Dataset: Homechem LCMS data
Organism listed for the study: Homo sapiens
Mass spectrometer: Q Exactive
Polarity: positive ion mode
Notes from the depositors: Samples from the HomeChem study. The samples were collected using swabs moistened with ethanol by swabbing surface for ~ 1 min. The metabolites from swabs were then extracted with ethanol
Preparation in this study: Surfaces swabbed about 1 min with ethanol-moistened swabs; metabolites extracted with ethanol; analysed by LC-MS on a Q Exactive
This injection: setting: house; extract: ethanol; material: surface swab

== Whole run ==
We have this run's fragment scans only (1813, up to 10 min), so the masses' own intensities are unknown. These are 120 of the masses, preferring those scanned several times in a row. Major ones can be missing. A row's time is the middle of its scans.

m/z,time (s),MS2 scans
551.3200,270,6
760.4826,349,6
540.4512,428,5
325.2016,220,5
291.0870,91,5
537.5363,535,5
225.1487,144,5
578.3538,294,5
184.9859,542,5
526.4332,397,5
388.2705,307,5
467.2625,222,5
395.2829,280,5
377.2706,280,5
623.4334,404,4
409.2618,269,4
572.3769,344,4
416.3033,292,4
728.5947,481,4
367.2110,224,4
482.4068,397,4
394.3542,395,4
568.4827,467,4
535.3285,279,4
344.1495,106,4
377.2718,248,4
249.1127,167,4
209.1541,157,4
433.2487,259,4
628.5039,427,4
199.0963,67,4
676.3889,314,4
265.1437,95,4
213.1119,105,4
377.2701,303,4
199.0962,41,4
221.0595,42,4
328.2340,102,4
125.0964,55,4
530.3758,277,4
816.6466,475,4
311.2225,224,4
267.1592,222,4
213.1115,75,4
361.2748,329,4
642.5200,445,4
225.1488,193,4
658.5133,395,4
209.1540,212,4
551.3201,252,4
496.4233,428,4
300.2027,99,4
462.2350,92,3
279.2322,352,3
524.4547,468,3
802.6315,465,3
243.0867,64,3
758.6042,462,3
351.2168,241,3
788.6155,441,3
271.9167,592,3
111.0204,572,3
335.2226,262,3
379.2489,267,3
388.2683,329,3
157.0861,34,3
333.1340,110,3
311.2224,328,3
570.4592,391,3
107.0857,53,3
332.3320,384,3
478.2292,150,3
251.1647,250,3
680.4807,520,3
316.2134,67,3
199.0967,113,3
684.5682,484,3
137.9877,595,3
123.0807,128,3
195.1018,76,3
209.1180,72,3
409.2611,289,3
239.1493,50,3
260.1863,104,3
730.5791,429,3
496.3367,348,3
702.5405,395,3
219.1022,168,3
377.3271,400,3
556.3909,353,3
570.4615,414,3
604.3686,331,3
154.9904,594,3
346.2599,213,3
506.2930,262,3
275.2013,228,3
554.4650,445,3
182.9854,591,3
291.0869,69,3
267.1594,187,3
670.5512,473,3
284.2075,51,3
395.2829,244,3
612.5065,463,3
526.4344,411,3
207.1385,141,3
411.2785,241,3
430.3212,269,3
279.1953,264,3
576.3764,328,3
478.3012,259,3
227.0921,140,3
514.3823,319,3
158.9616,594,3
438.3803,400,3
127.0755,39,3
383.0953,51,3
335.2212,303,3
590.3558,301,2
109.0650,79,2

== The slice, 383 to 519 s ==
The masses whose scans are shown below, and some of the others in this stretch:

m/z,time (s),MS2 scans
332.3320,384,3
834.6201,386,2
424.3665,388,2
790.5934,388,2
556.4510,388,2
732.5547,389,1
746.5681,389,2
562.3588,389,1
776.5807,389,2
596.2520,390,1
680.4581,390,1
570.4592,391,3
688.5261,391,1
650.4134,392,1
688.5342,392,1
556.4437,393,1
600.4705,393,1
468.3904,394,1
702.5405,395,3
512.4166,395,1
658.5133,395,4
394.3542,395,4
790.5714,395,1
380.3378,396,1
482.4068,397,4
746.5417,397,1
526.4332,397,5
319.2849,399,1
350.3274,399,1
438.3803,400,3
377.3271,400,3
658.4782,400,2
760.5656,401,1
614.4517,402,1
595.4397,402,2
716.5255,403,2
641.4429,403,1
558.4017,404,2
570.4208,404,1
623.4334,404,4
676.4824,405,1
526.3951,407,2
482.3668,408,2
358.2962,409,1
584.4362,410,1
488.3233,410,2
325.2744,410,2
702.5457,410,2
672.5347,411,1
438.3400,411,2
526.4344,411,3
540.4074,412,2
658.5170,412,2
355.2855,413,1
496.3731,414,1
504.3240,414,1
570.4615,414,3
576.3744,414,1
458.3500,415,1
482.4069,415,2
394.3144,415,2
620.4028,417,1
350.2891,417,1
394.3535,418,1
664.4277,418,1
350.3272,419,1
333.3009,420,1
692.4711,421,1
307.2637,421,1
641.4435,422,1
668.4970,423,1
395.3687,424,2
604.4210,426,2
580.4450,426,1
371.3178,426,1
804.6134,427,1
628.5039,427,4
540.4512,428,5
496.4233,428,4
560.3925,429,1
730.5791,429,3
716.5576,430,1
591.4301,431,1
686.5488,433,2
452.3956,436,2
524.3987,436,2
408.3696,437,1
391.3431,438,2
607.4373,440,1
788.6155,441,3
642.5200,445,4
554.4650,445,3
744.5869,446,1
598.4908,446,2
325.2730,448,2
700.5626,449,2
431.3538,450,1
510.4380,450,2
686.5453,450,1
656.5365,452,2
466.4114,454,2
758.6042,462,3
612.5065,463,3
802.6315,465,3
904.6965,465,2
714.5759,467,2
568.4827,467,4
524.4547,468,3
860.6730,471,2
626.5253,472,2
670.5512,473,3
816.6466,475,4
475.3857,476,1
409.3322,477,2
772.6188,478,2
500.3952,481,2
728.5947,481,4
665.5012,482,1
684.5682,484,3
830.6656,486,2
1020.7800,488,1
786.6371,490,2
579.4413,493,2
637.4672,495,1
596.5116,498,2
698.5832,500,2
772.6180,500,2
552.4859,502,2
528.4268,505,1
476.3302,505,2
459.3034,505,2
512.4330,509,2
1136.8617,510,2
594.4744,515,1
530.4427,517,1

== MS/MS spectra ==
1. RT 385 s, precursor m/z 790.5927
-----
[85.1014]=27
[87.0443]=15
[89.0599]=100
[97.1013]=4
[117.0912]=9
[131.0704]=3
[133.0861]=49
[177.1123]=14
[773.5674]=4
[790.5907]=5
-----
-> Likely formula C39H80O14 ([M+NH4]+, ion C39H84NO14+). Confidence 0.84.
Annotated peaks: 85.1014: C6H13+; 87.0443: C4H7O2+; 89.0599: C4H9O2+; 97.1013: C7H13+; 117.0912: C6H13O2+; 133.0861: C6H13O3+; 177.1123: C8H17O4+; 790.5907: precursor
Candidates for C39H80O14 [M+NH4]+, with the chance of each: CCCCCCCCCCCCCOCCOCCOCCOCCOCCOCCOCCOCCOCCOCCOCCOCCOCCO 0.45; CC(C)CCCCCCCCCCOCCOCCOCCOCCOCCOCCOCCOCCOCCOCCOCCOCCOCCO 0.05; other 0.50

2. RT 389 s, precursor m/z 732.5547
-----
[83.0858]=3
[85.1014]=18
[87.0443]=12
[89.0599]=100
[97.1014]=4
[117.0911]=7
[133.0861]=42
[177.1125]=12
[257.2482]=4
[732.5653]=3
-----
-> Candidate ion formulas, none certain: C40H79NO8P+, score 0.86. Top candidate: [M+H]+ of C40H78NO8P. Assuming C40H79NO8P+: fragment formulas: 257.2482 C16H33O2+, 117.0911 C6H13O2+, 97.1014 C7H13+, 87.0443 C4H7O2+, 85.1014 C6H13+.

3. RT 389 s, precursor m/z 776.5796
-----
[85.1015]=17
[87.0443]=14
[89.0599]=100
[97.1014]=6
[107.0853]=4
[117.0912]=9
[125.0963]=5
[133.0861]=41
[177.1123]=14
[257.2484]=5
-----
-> By mass alone: 133.0861 C6H13O3+, 117.0912 C6H13O2+, 97.1014 C7H13+, 89.0599 C4H9O2+, 87.0443 C4H7O2+, 85.1015 C6H13+.

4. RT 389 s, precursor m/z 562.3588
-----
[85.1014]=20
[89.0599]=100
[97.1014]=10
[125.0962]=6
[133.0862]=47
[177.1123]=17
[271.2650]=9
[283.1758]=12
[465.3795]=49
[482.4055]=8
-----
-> By mass alone: 133.0862 C6H13O3+, 97.1014 C7H13+, 89.0599 C4H9O2+, 85.1014 C6H13+.

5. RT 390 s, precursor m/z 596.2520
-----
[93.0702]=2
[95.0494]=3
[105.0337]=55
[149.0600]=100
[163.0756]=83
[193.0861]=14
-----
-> Likely formula C32H34O10 ([M+NH4]+, ion C32H38NO10+). Confidence 0.88.
Annotated peaks: 105.0337: C7H5O+; 149.0600: C9H9O2+; 163.0756: C10H11O2+; 193.0861: C11H13O3+

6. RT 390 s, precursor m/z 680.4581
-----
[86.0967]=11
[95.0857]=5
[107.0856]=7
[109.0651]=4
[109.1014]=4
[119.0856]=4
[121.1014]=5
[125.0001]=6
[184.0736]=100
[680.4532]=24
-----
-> By mass alone: 107.0856 C8H11+, 95.0857 C7H11+, 86.0967 C5H12N+. Candidate ion formulas, none certain: C38H68NO5P2+, score 0.26.

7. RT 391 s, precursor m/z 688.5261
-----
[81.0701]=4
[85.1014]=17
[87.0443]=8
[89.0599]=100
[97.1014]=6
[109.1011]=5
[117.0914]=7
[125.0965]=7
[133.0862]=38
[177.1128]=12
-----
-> By mass alone: 133.0862 C6H13O3+, 117.0914 C6H13O2+, 97.1014 C7H13+, 89.0599 C4H9O2+, 87.0443 C4H7O2+, 85.1014 C6H13+.

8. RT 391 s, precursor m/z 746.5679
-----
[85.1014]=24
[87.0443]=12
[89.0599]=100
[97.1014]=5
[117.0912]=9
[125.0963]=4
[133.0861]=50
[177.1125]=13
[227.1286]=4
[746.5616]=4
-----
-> [M+NH4]+ of C37H76O13; a weak lead is CCCCCCCCCCCCCOCCOCCOCCOCCOCCOCCOCCOCCOCCOCCOCCOCCO or something close to it. Confidence 0.50.
Annotated peaks: 85.1014: C6H13+; 87.0443: C4H7O2+; 89.0599: C4H9O2+; 97.1014: C7H13+; 117.0912: C6H13O2+; 133.0861: C6H13O3+; 177.1125: C8H17O4+; 746.5616: precursor
Candidates for C37H76O13 [M+NH4]+, with the chance of each: CCCCCCCCCCCCCOCCOCCOCCOCCOCCOCCOCCOCCOCCOCCOCCOCCO 0.37; CC(C)CCCCCCCCCCOCCOCCOCCOCCOCCOCCOCCOCCOCCOCCOCCOCCO 0.04; other 0.59

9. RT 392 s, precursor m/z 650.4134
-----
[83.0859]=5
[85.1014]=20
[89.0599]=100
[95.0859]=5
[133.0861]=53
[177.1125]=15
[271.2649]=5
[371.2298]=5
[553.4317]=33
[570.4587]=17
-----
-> [M+NH4]+ of C29H60O12S; a weak lead is CCCCCCCCCCCCCOCCOCCOCCOCCOCCOCCOCCOCCOS(=O)(=O)O or something close to it. Confidence 0.51.
Annotated peaks: 83.0859: C6H11+; 85.1014: C6H13+; 89.0599: C4H9O2+; 95.0859: C7H11+; 133.0861: C6H13O3+; 177.1125: C8H17O4+; 553.4317: C29H61O9+ loss of H3NO3S
Candidates for C29H60O12S [M+NH4]+, with the chance of each: CCCCCCCCCCCCCOCCOCCOCCOCCOCCOCCOCCOCCOS(=O)(=O)O 0.40; other 0.60

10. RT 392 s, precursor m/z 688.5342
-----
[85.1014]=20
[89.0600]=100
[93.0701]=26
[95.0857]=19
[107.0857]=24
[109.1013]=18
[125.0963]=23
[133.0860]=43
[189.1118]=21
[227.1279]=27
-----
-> By mass alone: 133.0860 C6H13O3+, 109.1013 C8H13+, 107.0857 C8H11+, 95.0857 C7H11+, 93.0701 C7H9+, 89.0600 C4H9O2+, 85.1014 C6H13+.

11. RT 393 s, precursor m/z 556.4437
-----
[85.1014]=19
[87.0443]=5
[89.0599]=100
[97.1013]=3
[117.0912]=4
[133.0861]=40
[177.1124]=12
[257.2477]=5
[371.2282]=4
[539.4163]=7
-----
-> [M+NH4]+ of C28H58O9; a weak lead is Octaethylene glycol monododecyl ether, CCCCCCCCCCCCOCCOCCOCCOCCOCCOCCOCCOCCO or something close to it. Confidence 0.58.
Annotated peaks: 85.1014: C6H13+; 87.0443: C4H7O2+; 89.0599: C4H9O2+; 117.0912: C6H13O2+; 133.0861: C6H13O3+; 177.1124: C8H17O4+; 257.2477: C16H33O2+; 371.2282: C16H35O9+ loss of C12H27N; 539.4163: C28H59O9+ loss of NH3

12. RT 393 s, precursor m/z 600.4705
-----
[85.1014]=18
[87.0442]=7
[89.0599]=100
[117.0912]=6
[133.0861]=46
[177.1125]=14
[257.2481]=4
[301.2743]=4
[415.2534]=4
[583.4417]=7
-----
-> [M+NH4]+ of C30H62O10; a weak lead is CCCCCCCCCCOCC(C)OCC(C)OCCOCCOCCOCCOCCOCCOCCO or something close to it. Confidence 0.50.
Annotated peaks: 85.1014: C6H13+; 87.0442: C4H7O2+; 89.0599: C4H9O2+; 117.0912: C6H13O2+; 133.0861: C6H13O3+; 177.1125: C8H17O4+; 257.2481: C16H33O2+; 583.4417: C30H63O10+ loss of NH3

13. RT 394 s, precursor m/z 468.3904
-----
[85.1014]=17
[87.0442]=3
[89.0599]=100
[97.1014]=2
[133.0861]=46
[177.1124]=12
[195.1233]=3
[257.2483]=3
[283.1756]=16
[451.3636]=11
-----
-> Likely formula C24H50O7 ([M+NH4]+, ion C24H54NO7+). Confidence 0.83.
Annotated peaks: 85.1014: C6H13+; 283.1756: C12H27O7+ loss of C12H27N; 451.3636: C24H51O7+ loss of NH3
Candidates for C24H50O7 [M+NH4]+, with the chance of each: Hexaethylene glycol monododecyl ether, CCCCCCCCCCCCOCCOCCOCCOCCOCCOCCO 0.38; CCCCCCCCCCC(C)OCCOCCOCCOCCOCCOCCO (in silico) 0.05; other 0.57

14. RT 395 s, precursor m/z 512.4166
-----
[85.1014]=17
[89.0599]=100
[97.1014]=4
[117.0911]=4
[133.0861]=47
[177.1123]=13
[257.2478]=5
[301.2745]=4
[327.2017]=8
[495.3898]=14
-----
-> Likely Dodecylheptaglycol, CCCCCCCCCCCCOCCOCCOCCOCCOCCOCCOCCO or a close isomer (C26H54O8, [M+NH4]+). Confidence 0.70.
Annotated peaks: 85.1014: C6H13+; 89.0599: C4H9O2+; 133.0861: C6H13O3+; 177.1123: C8H17O4+; 257.2478: C16H33O2+; 327.2017: C14H31O8+ loss of C12H27N; 495.3898: C26H55O8+ loss of NH3

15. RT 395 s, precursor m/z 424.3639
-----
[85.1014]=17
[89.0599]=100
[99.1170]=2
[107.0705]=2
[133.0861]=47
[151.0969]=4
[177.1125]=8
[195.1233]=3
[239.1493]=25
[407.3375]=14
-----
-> Likely Laureth-5, CCCCCCCCCCCCOCCOCCOCCOCCOCCO or a close isomer (C22H46O6, [M+NH4]+). Confidence 0.82.
Annotated peaks: 85.1014: C6H13+; 151.0969: C6H15O4+; 239.1493: C10H23O6+ loss of C12H27N; 407.3375: C22H47O6+ loss of NH3

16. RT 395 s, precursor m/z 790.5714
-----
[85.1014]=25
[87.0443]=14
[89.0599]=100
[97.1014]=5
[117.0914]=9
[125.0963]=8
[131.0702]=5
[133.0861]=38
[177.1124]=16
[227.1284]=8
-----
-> By mass alone: 133.0861 C6H13O3+, 131.0702 C6H11O3+, 117.0914 C6H13O2+, 89.0599 C4H9O2+, 87.0443 C4H7O2+, 85.1014 C6H13+.

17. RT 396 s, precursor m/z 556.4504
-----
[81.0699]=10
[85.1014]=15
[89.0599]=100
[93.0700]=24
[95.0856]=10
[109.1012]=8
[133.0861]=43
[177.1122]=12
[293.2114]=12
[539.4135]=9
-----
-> By mass alone: 133.0861 C6H13O3+, 109.1012 C8H13+, 95.0856 C7H11+, 93.0700 C7H9+, 89.0599 C4H9O2+, 85.1014 C6H13+, 81.0699 C6H9+.

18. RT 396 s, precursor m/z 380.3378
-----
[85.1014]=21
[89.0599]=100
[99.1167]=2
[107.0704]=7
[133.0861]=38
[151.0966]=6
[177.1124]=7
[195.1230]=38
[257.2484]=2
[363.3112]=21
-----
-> Likely 3,6,9,12-Tetraoxatetracosan-1-ol, CCCCCCCCCCCCOCCOCCOCCOCCO or a close isomer (C20H42O5, [M+NH4]+). Confidence 0.83.
Annotated peaks: 85.1014: C6H13+; 107.0704: C4H11O3+; 151.0966: C6H15O4+; 195.1230: C8H19O5+ loss of C12H27N; 363.3112: C20H43O5+ loss of NH3

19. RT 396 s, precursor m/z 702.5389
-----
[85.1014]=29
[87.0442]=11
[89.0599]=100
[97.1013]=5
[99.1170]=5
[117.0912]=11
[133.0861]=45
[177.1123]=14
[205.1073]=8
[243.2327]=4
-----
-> Likely formula C35H72O12 ([M+NH4]+, ion C35H76NO12+). Confidence 0.80.
Annotated peaks: 85.1014: C6H13+; 87.0442: C4H7O2+; 89.0599: C4H9O2+; 97.1013: C7H13+; 99.1170: C7H15+; 117.0912: C6H13O2+; 133.0861: C6H13O3+; 177.1123: C8H17O4+; 205.1073: C9H17O5+; 243.2327: C15H31O2+
Candidates for C35H72O12 [M+NH4]+, with the chance of each: CCCCCCCCCCCCCOCCOCCOCCOCCOCCOCCOCCOCCOCCOCCOCCO 0.47; CC(C)CCCCCCCCCCOCCOCCOCCOCCOCCOCCOCCOCCOCCOCCOCCO 0.04; other 0.49

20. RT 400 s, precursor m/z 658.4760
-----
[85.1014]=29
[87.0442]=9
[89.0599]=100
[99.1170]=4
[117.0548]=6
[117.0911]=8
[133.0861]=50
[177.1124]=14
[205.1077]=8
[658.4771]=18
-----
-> Likely formula C32H64O12 ([M+NH4]+, ion C32H68NO12+). Confidence 0.94. Likely class: Carboxylic acids and derivatives.
Annotated peaks: 85.1014: C6H13+; 87.0442: C4H7O2+; 89.0599: C4H9O2+; 99.1170: C7H15+; 117.0548: C5H9O3+; 117.0911: C6H13O2+; 133.0861: C6H13O3+; 177.1124: C8H17O4+; 205.1077: C9H17O5+; 658.4771: precursor
Candidates for C32H64O12 [M+NH4]+, with the chance of each: CCCCCCCCCCCC(=O)OCCOCCOCCOCCOCCOCCOCCOCCOCCOCCO 0.06; CCCCCCCCCCOCCOCCOCCOCCOCCOCCOCCOCCOCCOCCOC(C)=O 0.05; CCCCCCCCCCCCOCCOCCOCCOCCOCCOCCOCCOCCOCCOCC(=O)O 0.04; CCCCCCCCCCCOCCOCCOCCOCCOCCOCCOCCOCCOCCOCCC(=O)O (in silico) 0.03; other 0.82

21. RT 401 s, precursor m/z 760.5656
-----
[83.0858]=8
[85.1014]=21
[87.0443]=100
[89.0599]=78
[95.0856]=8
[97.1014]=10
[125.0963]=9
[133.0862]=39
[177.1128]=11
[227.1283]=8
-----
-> By mass alone: 133.0862 C6H13O3+, 97.1014 C7H13+, 95.0856 C7H11+, 89.0599 C4H9O2+, 87.0443 C4H7O2+, 85.1014 C6H13+, 83.0858 C6H11+.

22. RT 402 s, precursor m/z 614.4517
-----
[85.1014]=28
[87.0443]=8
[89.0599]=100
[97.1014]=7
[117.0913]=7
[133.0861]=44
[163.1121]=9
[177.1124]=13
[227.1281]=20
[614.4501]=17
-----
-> Likely formula C30H60O11 ([M+NH4]+, ion C30H64NO11+). Confidence 0.90. Likely class: Carboxylic acids and derivatives.
Annotated peaks: 85.1014: C6H13+; 87.0443: C4H7O2+; 89.0599: C4H9O2+; 97.1014: C7H13+; 117.0913: C6H13O2+; 133.0861: C6H13O3+; 163.1121: C11H15O+; 177.1124: C8H17O4+; 227.1281: C12H19O4+; 614.4501: precursor
Candidates for C30H60O11 [M+NH4]+, with the chance of each: CCCCCCCCCCCOCCOCCOCCOCCOCCOCCOCCOCCOCCC(=O)O (in silico) 0.11; CCCCCCCCCCCC(=O)OCCOCCOCCOCCOCCOCCOCCOCCOCCO 0.06; CCCCCCCCCCCOCCOCCOCCOCCOCCOCCOCCOCCOCC(=O)OC (in silico) 0.06; other 0.77

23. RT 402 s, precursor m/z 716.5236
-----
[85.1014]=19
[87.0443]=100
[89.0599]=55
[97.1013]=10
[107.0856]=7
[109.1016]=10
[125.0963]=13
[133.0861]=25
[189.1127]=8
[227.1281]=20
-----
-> Candidate ion formulas, none certain: C39H75NO8P+, score 0.88. Top candidate: [M+H]+ of C39H74NO8P. Assuming C39H75NO8P+: fragments: 227.1281 C12H19O4+, 189.1127 C9H17O4+, 109.1016 C8H13+, 107.0856 C8H11+, 97.1013 C7H13+, 87.0443 C4H7O2+, 85.1014 C6H13+.

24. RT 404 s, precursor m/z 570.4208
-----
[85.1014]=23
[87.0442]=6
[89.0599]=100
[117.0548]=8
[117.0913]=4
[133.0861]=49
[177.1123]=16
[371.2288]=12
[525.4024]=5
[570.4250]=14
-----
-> Likely formula C28H56O10 ([M+NH4]+, ion C28H60NO10+). Confidence 0.93.
Annotated peaks: 85.1014: C6H13+; 87.0442: C4H7O2+; 89.0599: C4H9O2+; 117.0548: C5H9O3+; 117.0913: C6H13O2+; 133.0861: C6H13O3+; 177.1123: C8H17O4+; 371.2288: C16H35O9+ loss of C12H25NO; 525.4024: C27H57O9+ loss of CH3NO; 570.4250: precursor

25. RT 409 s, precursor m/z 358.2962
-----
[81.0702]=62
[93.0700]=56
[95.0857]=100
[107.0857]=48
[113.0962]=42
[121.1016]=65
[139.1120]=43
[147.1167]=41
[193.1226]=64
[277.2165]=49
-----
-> Composition C20H40NO4+; not identified further. Confidence 0.93.
Annotated peaks: 81.0702: C6H9+; 93.0700: C7H9+; 95.0857: C7H11+; 107.0857: C8H11+; 113.0962: C7H13O+; 139.1120: C9H15O+; 147.1167: C11H15+; 193.1226: C12H17O2+; 277.2165: C18H29O2+

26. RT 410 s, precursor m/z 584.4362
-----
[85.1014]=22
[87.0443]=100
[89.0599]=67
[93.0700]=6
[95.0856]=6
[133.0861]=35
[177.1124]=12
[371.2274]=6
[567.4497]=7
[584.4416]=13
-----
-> Likely formula C29H58O10 ([M+NH4]+, ion C29H62NO10+). Confidence 0.91.
Annotated peaks: 85.1014: C6H13+; 87.0443: C4H7O2+; 89.0599: C4H9O2+; 93.0700: C7H9+; 95.0856: C7H11+; 133.0861: C6H13O3+; 177.1124: C8H17O4+; 371.2274: C16H35O9+; 584.4416: precursor
Candidates for C29H58O10 [M+NH4]+, with the chance of each: CCCCCCCCCCCOCCOCCOCCOCCOCCOCCOCCOCCC(=O)OC (in silico) 0.09; CCCCCCCCCCCOCCOCCOCCOCCOCCOCCOCCOCCOC(C)=O (in silico) 0.06; other 0.85

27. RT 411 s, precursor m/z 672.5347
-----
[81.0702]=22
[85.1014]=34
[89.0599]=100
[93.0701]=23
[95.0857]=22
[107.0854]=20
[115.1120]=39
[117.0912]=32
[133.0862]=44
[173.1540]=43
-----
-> By mass alone: 173.1540 C10H21O2+, 133.0862 C6H13O3+, 117.0912 C6H13O2+, 115.1120 C7H15O+, 107.0854 C8H11+, 95.0857 C7H11+, 93.0701 C7H9+, 89.0599 C4H9O2+, 85.1014 C6H13+, 81.0702 C6H9+.

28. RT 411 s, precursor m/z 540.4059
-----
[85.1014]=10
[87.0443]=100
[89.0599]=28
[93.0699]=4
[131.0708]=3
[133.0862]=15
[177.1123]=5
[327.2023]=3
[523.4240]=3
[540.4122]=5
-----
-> By mass alone: 133.0862 C6H13O3+, 89.0599 C4H9O2+, 87.0443 C4H7O2+, 85.1014 C6H13+.

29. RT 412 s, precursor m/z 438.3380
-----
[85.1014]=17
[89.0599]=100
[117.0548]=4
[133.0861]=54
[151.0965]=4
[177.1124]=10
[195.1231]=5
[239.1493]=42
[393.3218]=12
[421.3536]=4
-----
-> By mass alone: 133.0861 C6H13O3+, 89.0599 C4H9O2+, 85.1014 C6H13+.

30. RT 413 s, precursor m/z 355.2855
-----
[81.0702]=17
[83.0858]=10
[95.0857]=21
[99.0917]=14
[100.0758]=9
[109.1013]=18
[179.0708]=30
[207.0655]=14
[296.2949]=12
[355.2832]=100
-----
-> Composition C21H39O4+; not identified further. Confidence 1.00.
Annotated peaks: 81.0702: C6H9+; 83.0858: C6H11+; 95.0857: C7H11+; 109.1013: C8H13+; 355.2832: precursor

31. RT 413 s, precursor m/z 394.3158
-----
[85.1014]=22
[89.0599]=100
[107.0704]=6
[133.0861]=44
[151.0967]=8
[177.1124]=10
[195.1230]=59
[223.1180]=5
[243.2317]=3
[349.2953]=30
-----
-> Likely formula C20H40O6 ([M+NH4]+, ion C20H44NO6+). Confidence 0.92.
Annotated peaks: 85.1014: C6H13+; 89.0599: C4H9O2+; 107.0704: C4H11O3+; 133.0861: C6H13O3+; 151.0967: C6H15O4+; 177.1124: C8H17O4+; 195.1230: C8H19O5+ loss of C12H25NO; 223.1180: C9H19O6+ loss of C11H25N; 349.2953: C19H41O5+ loss of CH3NO
Candidates for C20H40O6 [M+NH4]+, with the chance of each: CCCCCCCCCCCOCCOCCOCCOCCOC=O (in silico) 0.11; CCCCCCCCC=COCCOCCOCCOCCOCCO (in silico) 0.03; other 0.86

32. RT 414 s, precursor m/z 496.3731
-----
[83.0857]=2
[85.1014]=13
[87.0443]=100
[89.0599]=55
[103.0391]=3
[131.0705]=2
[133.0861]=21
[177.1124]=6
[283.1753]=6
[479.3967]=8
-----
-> By mass alone: 133.0861 C6H13O3+, 89.0599 C4H9O2+, 87.0443 C4H7O2+, 85.1014 C6H13+.

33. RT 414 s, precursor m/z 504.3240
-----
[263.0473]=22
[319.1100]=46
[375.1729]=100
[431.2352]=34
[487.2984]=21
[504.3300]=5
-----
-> Tentatively CC(C)(C)c1cc2c(c(C(C)(C)C)c1)OP(=O)(O)Oc1c(cc(C(C)(C)C)cc1C(C)(C)C)C2 (C29H43O4P, [M+NH4]+). Confidence 0.63.
Annotated peaks: 263.0473: C13H12O4P+; 319.1100: C17H20O4P+ loss of C12H27N; 375.1729: C21H28O4P+ loss of C8H19N; 431.2352: C25H36O4P+ loss of C4H11N; 487.2984: C29H44O4P+ loss of NH3; 504.3300: precursor
Candidates for C29H43O4P [M+NH4]+, with the chance of each: CC(C)(C)c1cc2c(c(C(C)(C)C)c1)OP(=O)(O)Oc1c(cc(C(C)(C)C)cc1C(C)(C)C)C2 0.63; other 0.37

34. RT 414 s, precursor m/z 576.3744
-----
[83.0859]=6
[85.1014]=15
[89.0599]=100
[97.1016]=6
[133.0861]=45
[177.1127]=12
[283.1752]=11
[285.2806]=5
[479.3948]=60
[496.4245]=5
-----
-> By mass alone: 133.0861 C6H13O3+, 97.1016 C7H13+, 89.0599 C4H9O2+, 85.1014 C6H13+, 83.0859 C6H11+.

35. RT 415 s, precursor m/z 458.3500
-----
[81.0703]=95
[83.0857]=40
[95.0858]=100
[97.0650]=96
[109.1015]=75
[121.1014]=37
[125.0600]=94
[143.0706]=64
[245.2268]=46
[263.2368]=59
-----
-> Likely formula C25H44O6 ([M+NH4]+, ion C25H48NO6+). Confidence 0.81.
Annotated peaks: 81.0703: C6H9+; 83.0857: C6H11+; 95.0858: C7H11+; 97.0650: C6H9O+; 109.1015: C8H13+; 125.0600: C7H9O2+; 143.0706: C7H11O3+; 245.2268: C18H29+; 263.2368: C18H31O+ loss of C7H17NO5

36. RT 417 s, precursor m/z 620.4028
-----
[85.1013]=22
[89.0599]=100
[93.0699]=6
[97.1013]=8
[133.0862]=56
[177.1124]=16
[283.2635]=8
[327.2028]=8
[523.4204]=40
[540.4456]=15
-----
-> Likely CCCCCCCCCCCCCCOCCOCCOCCOCCOCCOCCOCCOS(=O)(=O)O or a close isomer (C28H58O11S, [M+NH4]+). Confidence 0.71.
Annotated peaks: 85.1013: C6H13+; 89.0599: C4H9O2+; 93.0699: C7H9+; 97.1013: C7H13+; 133.0862: C6H13O3+; 177.1124: C8H17O4+; 283.2635: C18H35O2+; 327.2028: C14H31O8+; 523.4204: C28H59O8+ loss of H3NO3S

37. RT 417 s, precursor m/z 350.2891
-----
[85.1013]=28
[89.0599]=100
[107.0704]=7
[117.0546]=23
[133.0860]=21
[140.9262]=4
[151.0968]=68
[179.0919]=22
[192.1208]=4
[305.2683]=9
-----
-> Likely formula C18H36O5 ([M+NH4]+, ion C18H40NO5+). Confidence 0.96.
Annotated peaks: 85.1013: C6H13+; 107.0704: C4H11O3+; 117.0546: C5H9O3+; 151.0968: C6H15O4+ loss of C12H25NO; 179.0919: C7H15O5+ loss of C11H25N; 305.2683: C17H37O4+ loss of CH3NO
Candidates for C18H36O5 [M+NH4]+, with the chance of each: CCCCCCCCCCCOCCOCCOCCOC=O (in silico) 0.15; other 0.85

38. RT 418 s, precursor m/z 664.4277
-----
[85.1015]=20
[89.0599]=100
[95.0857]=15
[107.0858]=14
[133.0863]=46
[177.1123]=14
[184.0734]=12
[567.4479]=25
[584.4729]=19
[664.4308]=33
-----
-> Candidate ion formulas, none certain: C33H62NO12+, score 0.65. Assuming C33H62NO12+: fragments: 177.1123 C8H17O4+, 133.0863 C6H13O3+, 107.0858 C8H11+, 95.0857 C7H11+, 89.0599 C4H9O2+, 85.1015 C6H13+.

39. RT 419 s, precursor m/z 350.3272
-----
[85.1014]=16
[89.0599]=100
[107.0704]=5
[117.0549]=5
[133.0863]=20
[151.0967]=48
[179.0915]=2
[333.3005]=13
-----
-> [M+NH4]+ of C19H40O4; a weak lead is 2-[2-(2-tridecoxyethoxy)ethoxy]ethanol, CCCCCCCCCCCCCOCCOCCOCCO or something close to it. Confidence 0.55.
Annotated peaks: 85.1014: C6H13+; 107.0704: C4H11O3+; 117.0549: C5H9O3+; 151.0967: C6H15O4+ loss of C13H29N; 333.3005: C19H41O4+ loss of NH3

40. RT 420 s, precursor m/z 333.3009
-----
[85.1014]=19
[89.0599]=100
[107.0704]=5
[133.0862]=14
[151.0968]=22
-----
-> Appears at about the same time as scan 39, and the two masses fit one molecule, C19H40O4, as [M+NH4]+ there and [M+H]+ here. [M+H]+ of C19H40O4; a weak lead is 2-[2-(2-tridecoxyethoxy)ethoxy]ethanol, CCCCCCCCCCCCCOCCOCCOCCO or something close to it. Confidence 0.62.
Annotated peaks: 85.1014: C6H13+; 107.0704: C4H11O3+; 151.0968: C6H15O4+ loss of C13H26

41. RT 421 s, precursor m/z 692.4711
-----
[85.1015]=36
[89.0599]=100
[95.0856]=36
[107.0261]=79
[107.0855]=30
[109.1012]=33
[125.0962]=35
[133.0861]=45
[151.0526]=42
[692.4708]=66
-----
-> By mass alone: 133.0861 C6H13O3+, 109.1012 C8H13+, 107.0855 C8H11+, 95.0856 C7H11+, 89.0599 C4H9O2+, 85.1015 C6H13+.

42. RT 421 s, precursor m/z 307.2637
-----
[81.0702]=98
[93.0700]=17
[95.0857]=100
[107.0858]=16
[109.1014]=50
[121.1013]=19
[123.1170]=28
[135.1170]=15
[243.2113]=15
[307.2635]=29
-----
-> Likely formula C20H34O2 ([M+H]+, ion C20H35O2+). Confidence 0.97.
Annotated peaks: 81.0702: C6H9+; 93.0700: C7H9+; 95.0857: C7H11+; 107.0858: C8H11+; 109.1014: C8H13+ loss of C12H22O2; 123.1170: C9H15+ loss of C11H20O2; 135.1170: C10H15+ loss of C10H20O2; 243.2113: C18H27+; 307.2635: precursor

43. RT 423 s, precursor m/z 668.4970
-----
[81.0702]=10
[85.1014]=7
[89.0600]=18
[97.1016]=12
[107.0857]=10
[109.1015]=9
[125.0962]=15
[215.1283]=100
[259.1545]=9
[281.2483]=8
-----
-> Ion formula probably C34H70NO11+. Another ion of the same compound would help confirm this. Confidence 0.66.
Annotated peaks: 81.0702: C6H9+; 85.1014: C6H13+; 89.0600: C4H9O2+; 97.1016: C7H13+; 107.0857: C8H11+; 109.1015: C8H13+; 215.1283: C11H19O4+; 259.1545: C13H23O5+; 281.2483: C18H33O2+

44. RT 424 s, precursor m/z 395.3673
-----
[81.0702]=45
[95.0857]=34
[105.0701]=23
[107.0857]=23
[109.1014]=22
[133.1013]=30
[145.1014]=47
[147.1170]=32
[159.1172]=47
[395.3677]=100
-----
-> Likely formula C29H50O2 ([M+H-2H2O]+, ion C29H47+). Confidence 0.85. Likely class: Steroids and steroid derivatives.
Annotated peaks: 81.0702: C6H9+; 95.0857: C7H11+; 105.0701: C8H9+; 107.0857: C8H11+; 109.1014: C8H13+; 133.1013: C10H13+; 145.1014: C11H13+; 147.1170: C11H15+; 159.1172: C12H15+; 395.3677: precursor

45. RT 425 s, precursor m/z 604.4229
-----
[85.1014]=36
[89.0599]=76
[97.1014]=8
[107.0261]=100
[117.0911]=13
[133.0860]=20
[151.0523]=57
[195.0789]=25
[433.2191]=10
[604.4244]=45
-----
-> By mass alone: 133.0860 C6H13O3+, 117.0911 C6H13O2+, 97.1014 C7H13+, 89.0599 C4H9O2+, 85.1014 C6H13+.

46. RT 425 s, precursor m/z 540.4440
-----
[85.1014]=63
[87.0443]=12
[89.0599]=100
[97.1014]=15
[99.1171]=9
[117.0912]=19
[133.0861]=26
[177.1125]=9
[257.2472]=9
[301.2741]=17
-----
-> By mass alone: 133.0861 C6H13O3+, 117.0912 C6H13O2+, 99.1171 C7H15+, 97.1014 C7H13+, 89.0599 C4H9O2+, 87.0443 C4H7O2+, 85.1014 C6H13+.

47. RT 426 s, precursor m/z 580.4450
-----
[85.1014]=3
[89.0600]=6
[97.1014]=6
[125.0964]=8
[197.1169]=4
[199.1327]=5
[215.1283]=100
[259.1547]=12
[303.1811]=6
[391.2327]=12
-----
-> By mass alone: 97.1014 C7H13+, 89.0600 C4H9O2+. Candidate ion formulas, none certain: C30H62NO9+, score 0.09.

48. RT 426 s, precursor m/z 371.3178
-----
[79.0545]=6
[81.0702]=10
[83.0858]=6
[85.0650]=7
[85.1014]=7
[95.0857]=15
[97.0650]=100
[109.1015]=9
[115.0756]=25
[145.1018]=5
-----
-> Ion formula probably C22H43O4+. Another ion of the same compound would help confirm this. Confidence 0.80.
Annotated peaks: 79.0545: C6H7+; 81.0702: C6H9+; 83.0858: C6H11+; 85.0650: C5H9O+; 85.1014: C6H13+; 95.0857: C7H11+; 97.0650: C6H9O+; 109.1015: C8H13+; 115.0756: C6H11O2+; 145.1018: C11H13+

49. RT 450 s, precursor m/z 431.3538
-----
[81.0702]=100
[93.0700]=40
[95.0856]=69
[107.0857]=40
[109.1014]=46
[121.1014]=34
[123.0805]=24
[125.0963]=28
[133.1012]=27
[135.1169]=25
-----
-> Composition C28H47O3+; not identified further. Confidence 0.98.
Annotated peaks: 81.0702: C6H9+; 93.0700: C7H9+; 95.0856: C7H11+; 107.0857: C8H11+; 109.1014: C8H13+; 133.1012: C10H13+; 135.1169: C10H15+

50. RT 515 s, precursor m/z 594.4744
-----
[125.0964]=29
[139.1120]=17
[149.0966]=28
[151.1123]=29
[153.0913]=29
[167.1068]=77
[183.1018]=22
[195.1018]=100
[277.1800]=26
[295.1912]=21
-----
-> Likely formula C35H60O6 ([M+NH4]+, ion C35H64NO6+). Confidence 0.94.
Annotated peaks: 139.1120: C9H15O+; 149.0966: C10H13O+; 151.1123: C10H15O+; 153.0913: C9H13O2+; 167.1068: C10H15O2+; 183.1018: C10H15O3+; 195.1018: C11H15O3+; 277.1800: C17H25O3+; 295.1912: C17H27O4+

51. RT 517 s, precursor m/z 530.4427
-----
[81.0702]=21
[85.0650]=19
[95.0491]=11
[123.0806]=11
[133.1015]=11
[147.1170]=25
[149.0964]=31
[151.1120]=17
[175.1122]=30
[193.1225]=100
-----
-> Likely formula C30H56O6 ([M+NH4]+, ion C30H60NO6+). Confidence 0.73.
Annotated peaks: 81.0702: C6H9+; 85.0650: C5H9O+; 95.0491: C6H7O+; 133.1015: C10H13+; 147.1170: C11H15+; 149.0964: C10H13O+; 151.1120: C10H15O+; 175.1122: C12H15O+; 193.1225: C12H17O2+

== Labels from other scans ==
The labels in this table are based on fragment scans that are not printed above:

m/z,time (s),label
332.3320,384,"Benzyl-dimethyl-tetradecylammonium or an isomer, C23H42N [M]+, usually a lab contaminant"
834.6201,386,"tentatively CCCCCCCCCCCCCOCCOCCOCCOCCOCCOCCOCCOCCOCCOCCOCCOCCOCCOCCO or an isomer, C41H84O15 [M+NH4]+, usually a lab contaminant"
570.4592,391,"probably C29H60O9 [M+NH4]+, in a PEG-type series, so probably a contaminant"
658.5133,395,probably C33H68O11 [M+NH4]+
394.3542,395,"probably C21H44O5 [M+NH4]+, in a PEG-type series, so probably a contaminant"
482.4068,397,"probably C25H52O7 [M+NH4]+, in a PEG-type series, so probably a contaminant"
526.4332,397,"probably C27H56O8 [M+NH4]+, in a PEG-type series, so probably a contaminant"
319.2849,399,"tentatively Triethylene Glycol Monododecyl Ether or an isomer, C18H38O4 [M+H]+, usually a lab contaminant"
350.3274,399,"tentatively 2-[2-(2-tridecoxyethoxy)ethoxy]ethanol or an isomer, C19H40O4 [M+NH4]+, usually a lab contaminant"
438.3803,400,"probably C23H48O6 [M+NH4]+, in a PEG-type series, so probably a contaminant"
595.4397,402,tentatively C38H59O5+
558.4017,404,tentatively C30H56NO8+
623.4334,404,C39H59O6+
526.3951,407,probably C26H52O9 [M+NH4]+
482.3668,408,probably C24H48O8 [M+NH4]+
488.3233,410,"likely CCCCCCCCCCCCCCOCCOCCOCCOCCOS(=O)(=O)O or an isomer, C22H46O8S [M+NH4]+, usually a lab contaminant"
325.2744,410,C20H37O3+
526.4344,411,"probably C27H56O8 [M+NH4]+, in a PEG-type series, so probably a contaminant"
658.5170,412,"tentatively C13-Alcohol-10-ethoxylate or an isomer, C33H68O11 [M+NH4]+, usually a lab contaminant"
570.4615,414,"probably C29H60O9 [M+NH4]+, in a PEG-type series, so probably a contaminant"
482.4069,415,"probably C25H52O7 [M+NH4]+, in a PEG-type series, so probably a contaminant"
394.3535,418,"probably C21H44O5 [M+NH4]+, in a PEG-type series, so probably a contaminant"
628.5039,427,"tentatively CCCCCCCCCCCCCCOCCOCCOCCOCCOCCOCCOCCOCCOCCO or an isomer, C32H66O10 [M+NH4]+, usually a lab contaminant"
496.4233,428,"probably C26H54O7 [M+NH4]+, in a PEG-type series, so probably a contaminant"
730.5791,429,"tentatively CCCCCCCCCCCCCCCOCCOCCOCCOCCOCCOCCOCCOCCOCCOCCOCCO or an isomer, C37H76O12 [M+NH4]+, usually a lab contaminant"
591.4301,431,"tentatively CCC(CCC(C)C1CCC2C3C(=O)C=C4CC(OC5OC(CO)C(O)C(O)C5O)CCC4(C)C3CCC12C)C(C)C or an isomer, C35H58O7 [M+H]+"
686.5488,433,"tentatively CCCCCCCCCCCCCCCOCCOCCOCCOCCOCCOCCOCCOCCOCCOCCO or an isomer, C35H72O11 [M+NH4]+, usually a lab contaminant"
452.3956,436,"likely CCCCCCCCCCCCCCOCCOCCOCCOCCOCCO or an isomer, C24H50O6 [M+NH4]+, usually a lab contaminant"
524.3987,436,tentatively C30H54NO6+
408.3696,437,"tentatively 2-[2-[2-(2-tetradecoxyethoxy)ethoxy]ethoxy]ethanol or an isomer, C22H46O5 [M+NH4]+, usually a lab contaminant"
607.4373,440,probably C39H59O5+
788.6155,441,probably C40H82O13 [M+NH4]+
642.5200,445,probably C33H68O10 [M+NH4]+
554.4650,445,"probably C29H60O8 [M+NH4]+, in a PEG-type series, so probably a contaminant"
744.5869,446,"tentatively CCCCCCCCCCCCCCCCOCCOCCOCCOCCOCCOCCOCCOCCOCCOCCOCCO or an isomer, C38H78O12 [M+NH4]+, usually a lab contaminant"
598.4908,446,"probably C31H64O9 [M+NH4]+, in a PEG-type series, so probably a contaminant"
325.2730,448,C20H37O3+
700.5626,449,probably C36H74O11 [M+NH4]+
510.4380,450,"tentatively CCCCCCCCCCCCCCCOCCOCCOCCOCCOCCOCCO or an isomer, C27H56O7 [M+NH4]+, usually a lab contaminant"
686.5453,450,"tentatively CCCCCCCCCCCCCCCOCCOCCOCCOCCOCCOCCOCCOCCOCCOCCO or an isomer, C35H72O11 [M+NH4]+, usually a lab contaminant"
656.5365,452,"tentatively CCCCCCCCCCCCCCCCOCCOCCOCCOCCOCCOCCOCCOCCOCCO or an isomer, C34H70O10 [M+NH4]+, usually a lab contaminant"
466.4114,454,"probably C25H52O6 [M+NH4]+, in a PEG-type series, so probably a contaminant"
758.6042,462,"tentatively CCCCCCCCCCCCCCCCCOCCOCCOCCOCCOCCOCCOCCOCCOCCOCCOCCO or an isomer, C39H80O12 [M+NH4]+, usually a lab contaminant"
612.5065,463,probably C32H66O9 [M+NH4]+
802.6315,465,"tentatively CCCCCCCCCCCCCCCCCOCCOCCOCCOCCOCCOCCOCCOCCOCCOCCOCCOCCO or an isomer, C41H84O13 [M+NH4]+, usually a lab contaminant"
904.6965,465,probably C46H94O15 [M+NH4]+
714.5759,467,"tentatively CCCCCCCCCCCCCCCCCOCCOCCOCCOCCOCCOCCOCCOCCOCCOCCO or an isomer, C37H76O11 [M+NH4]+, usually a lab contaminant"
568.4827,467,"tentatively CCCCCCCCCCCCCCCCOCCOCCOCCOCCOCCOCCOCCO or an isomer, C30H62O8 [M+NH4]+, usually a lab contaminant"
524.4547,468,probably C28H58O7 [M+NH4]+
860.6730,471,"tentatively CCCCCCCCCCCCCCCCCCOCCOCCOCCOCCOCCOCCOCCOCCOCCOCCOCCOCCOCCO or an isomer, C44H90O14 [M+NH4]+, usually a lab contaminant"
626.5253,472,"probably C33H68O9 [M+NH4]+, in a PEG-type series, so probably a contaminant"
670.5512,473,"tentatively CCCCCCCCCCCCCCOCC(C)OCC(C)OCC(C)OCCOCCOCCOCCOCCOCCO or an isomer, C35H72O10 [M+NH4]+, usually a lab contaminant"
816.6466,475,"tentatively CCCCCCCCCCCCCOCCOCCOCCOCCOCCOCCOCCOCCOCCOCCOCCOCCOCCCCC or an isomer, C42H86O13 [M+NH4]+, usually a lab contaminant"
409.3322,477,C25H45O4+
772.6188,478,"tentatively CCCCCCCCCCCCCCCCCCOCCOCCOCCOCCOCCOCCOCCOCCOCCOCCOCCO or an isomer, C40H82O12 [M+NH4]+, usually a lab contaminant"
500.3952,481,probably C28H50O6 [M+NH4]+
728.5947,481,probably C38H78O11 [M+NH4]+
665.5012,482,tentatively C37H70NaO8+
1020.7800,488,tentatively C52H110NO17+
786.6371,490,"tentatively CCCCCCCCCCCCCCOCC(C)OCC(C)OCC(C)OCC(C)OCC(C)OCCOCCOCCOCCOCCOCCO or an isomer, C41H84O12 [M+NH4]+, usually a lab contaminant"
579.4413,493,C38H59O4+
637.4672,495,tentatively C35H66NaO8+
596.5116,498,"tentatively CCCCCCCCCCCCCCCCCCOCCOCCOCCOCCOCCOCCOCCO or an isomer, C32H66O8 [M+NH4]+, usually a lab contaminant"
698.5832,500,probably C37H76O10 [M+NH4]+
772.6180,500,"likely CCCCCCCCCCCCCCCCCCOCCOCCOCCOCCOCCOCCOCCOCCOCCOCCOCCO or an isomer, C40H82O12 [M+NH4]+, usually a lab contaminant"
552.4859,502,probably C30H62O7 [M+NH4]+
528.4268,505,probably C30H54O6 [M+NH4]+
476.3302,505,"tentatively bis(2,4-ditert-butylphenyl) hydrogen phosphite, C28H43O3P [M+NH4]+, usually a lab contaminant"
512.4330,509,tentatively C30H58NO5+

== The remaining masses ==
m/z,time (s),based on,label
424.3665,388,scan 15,"likely Laureth-5 or an isomer, C22H46O6 [M+NH4]+, usually a lab contaminant"
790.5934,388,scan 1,probably C39H80O14 [M+NH4]+
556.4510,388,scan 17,no label
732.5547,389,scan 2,no label
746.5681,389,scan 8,"tentatively CCCCCCCCCCCCCOCCOCCOCCOCCOCCOCCOCCOCCOCCOCCOCCOCCO or an isomer, C37H76O13 [M+NH4]+, usually a lab contaminant"
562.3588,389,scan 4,no label
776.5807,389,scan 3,no label
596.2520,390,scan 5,probably C32H34O10 [M+NH4]+
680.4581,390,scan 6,no label
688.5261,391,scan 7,no label
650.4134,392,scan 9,"tentatively CCCCCCCCCCCCCOCCOCCOCCOCCOCCOCCOCCOCCOS(=O)(=O)O or an isomer, C29H60O12S [M+NH4]+, usually a lab contaminant"
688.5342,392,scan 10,no label
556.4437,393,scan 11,"tentatively Octaethylene glycol monododecyl ether or an isomer, C28H58O9 [M+NH4]+, usually a lab contaminant"
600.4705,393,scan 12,"tentatively CCCCCCCCCCOCC(C)OCC(C)OCCOCCOCCOCCOCCOCCOCCO or an isomer, C30H62O10 [M+NH4]+, usually a lab contaminant"
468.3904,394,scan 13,"probably C24H50O7 [M+NH4]+, in a PEG-type series, so probably a contaminant"
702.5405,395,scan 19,probably C35H72O12 [M+NH4]+
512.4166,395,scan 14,"likely Dodecylheptaglycol or an isomer, C26H54O8 [M+NH4]+, usually a lab contaminant"
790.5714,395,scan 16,no label
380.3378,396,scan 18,"likely 3,6,9,12-Tetraoxatetracosan-1-ol or an isomer, C20H42O5 [M+NH4]+, usually a lab contaminant"
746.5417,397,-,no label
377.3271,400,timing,"probably [M+H]+ of the molecule that gives 394.3542 (C21H44O5), in a PEG-type series, so probably a contaminant"
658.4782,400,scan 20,probably C32H64O12 [M+NH4]+
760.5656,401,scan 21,no label
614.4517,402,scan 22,probably C30H60O11 [M+NH4]+
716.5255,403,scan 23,no label
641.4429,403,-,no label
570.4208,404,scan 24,probably C28H56O10 [M+NH4]+
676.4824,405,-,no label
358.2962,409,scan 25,C20H40NO4+
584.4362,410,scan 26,probably C29H58O10 [M+NH4]+
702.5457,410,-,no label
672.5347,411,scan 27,no label
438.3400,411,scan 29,no label
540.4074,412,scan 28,no label
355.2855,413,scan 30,C21H39O4+
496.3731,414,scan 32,no label
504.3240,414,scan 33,"tentatively CC(C)(C)c1cc2c(c(C(C)(C)C)c1)OP(=O)(O)Oc1c(cc(C(C)(C)C)cc1C(C)(C)C)C2, C29H43O4P [M+NH4]+, usually a lab contaminant"
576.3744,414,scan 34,no label
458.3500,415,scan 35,probably C25H44O6 [M+NH4]+
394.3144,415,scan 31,probably C20H40O6 [M+NH4]+
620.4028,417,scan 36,"likely CCCCCCCCCCCCCCOCCOCCOCCOCCOCCOCCOCCOS(=O)(=O)O or an isomer, C28H58O11S [M+NH4]+, usually a lab contaminant"
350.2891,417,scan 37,probably C18H36O5 [M+NH4]+
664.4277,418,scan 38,no label
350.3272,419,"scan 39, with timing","probably [M+NH4]+ of the molecule that gives 333.3009 (tentatively 2-[2-(2-tridecoxyethoxy)ethoxy]ethanol or an isomer), usually a lab contaminant"
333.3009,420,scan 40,"tentatively 2-[2-(2-tridecoxyethoxy)ethoxy]ethanol or an isomer, C19H40O4 [M+H]+, usually a lab contaminant"
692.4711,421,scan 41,no label
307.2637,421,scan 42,probably C20H34O2 [M+H]+
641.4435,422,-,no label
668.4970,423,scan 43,tentatively C34H70NO11+
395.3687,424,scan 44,probably C29H50O2 [M+H-2H2O]+
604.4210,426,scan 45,no label
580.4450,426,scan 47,no label
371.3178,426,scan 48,tentatively C22H43O4+
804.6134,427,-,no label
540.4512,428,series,"probably an ethoxylated polymer, in a series with steps of C2H4O"
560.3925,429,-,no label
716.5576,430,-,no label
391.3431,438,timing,"probably [M+H]+ of the molecule that gives 408.3696 (C22H46O5), usually a lab contaminant"
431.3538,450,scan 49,C28H47O3+
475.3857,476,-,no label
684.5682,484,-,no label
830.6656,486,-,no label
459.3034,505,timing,"probably [M+H]+ of the molecule that gives 476.3302 (C28H43O3P), usually a lab contaminant"
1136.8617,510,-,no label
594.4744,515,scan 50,probably C35H60O6 [M+NH4]+
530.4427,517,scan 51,probably C30H56O6 [M+NH4]+

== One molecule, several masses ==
- At 395 s, 2 masses probably come from one molecule, C21H44O5, in a PEG-type series, so probably a contaminant: 394.3542 [M+NH4]+ and 377.3271 [M+H]+.
- At 420 s, 2 masses probably come from one molecule, tentatively 2-[2-(2-tridecoxyethoxy)ethoxy]ethanol or an isomer (C19H40O4), usually a lab contaminant: 333.3009 [M+H]+ and 350.3272 [M+NH4]+.
- At 437 s, 2 masses probably come from one molecule, tentatively 2-[2-[2-(2-tetradecoxyethoxy)ethoxy]ethoxy]ethanol or an isomer (C22H46O5), usually a lab contaminant: 408.3696 [M+NH4]+ and 391.3431 [M+H]+.
- At 505 s, 2 masses probably come from one molecule, tentatively bis(2,4-ditert-butylphenyl) hydrogen phosphite (C28H43O3P), usually a lab contaminant: 476.3302 [M+NH4]+ and 459.3034 [M+H]+.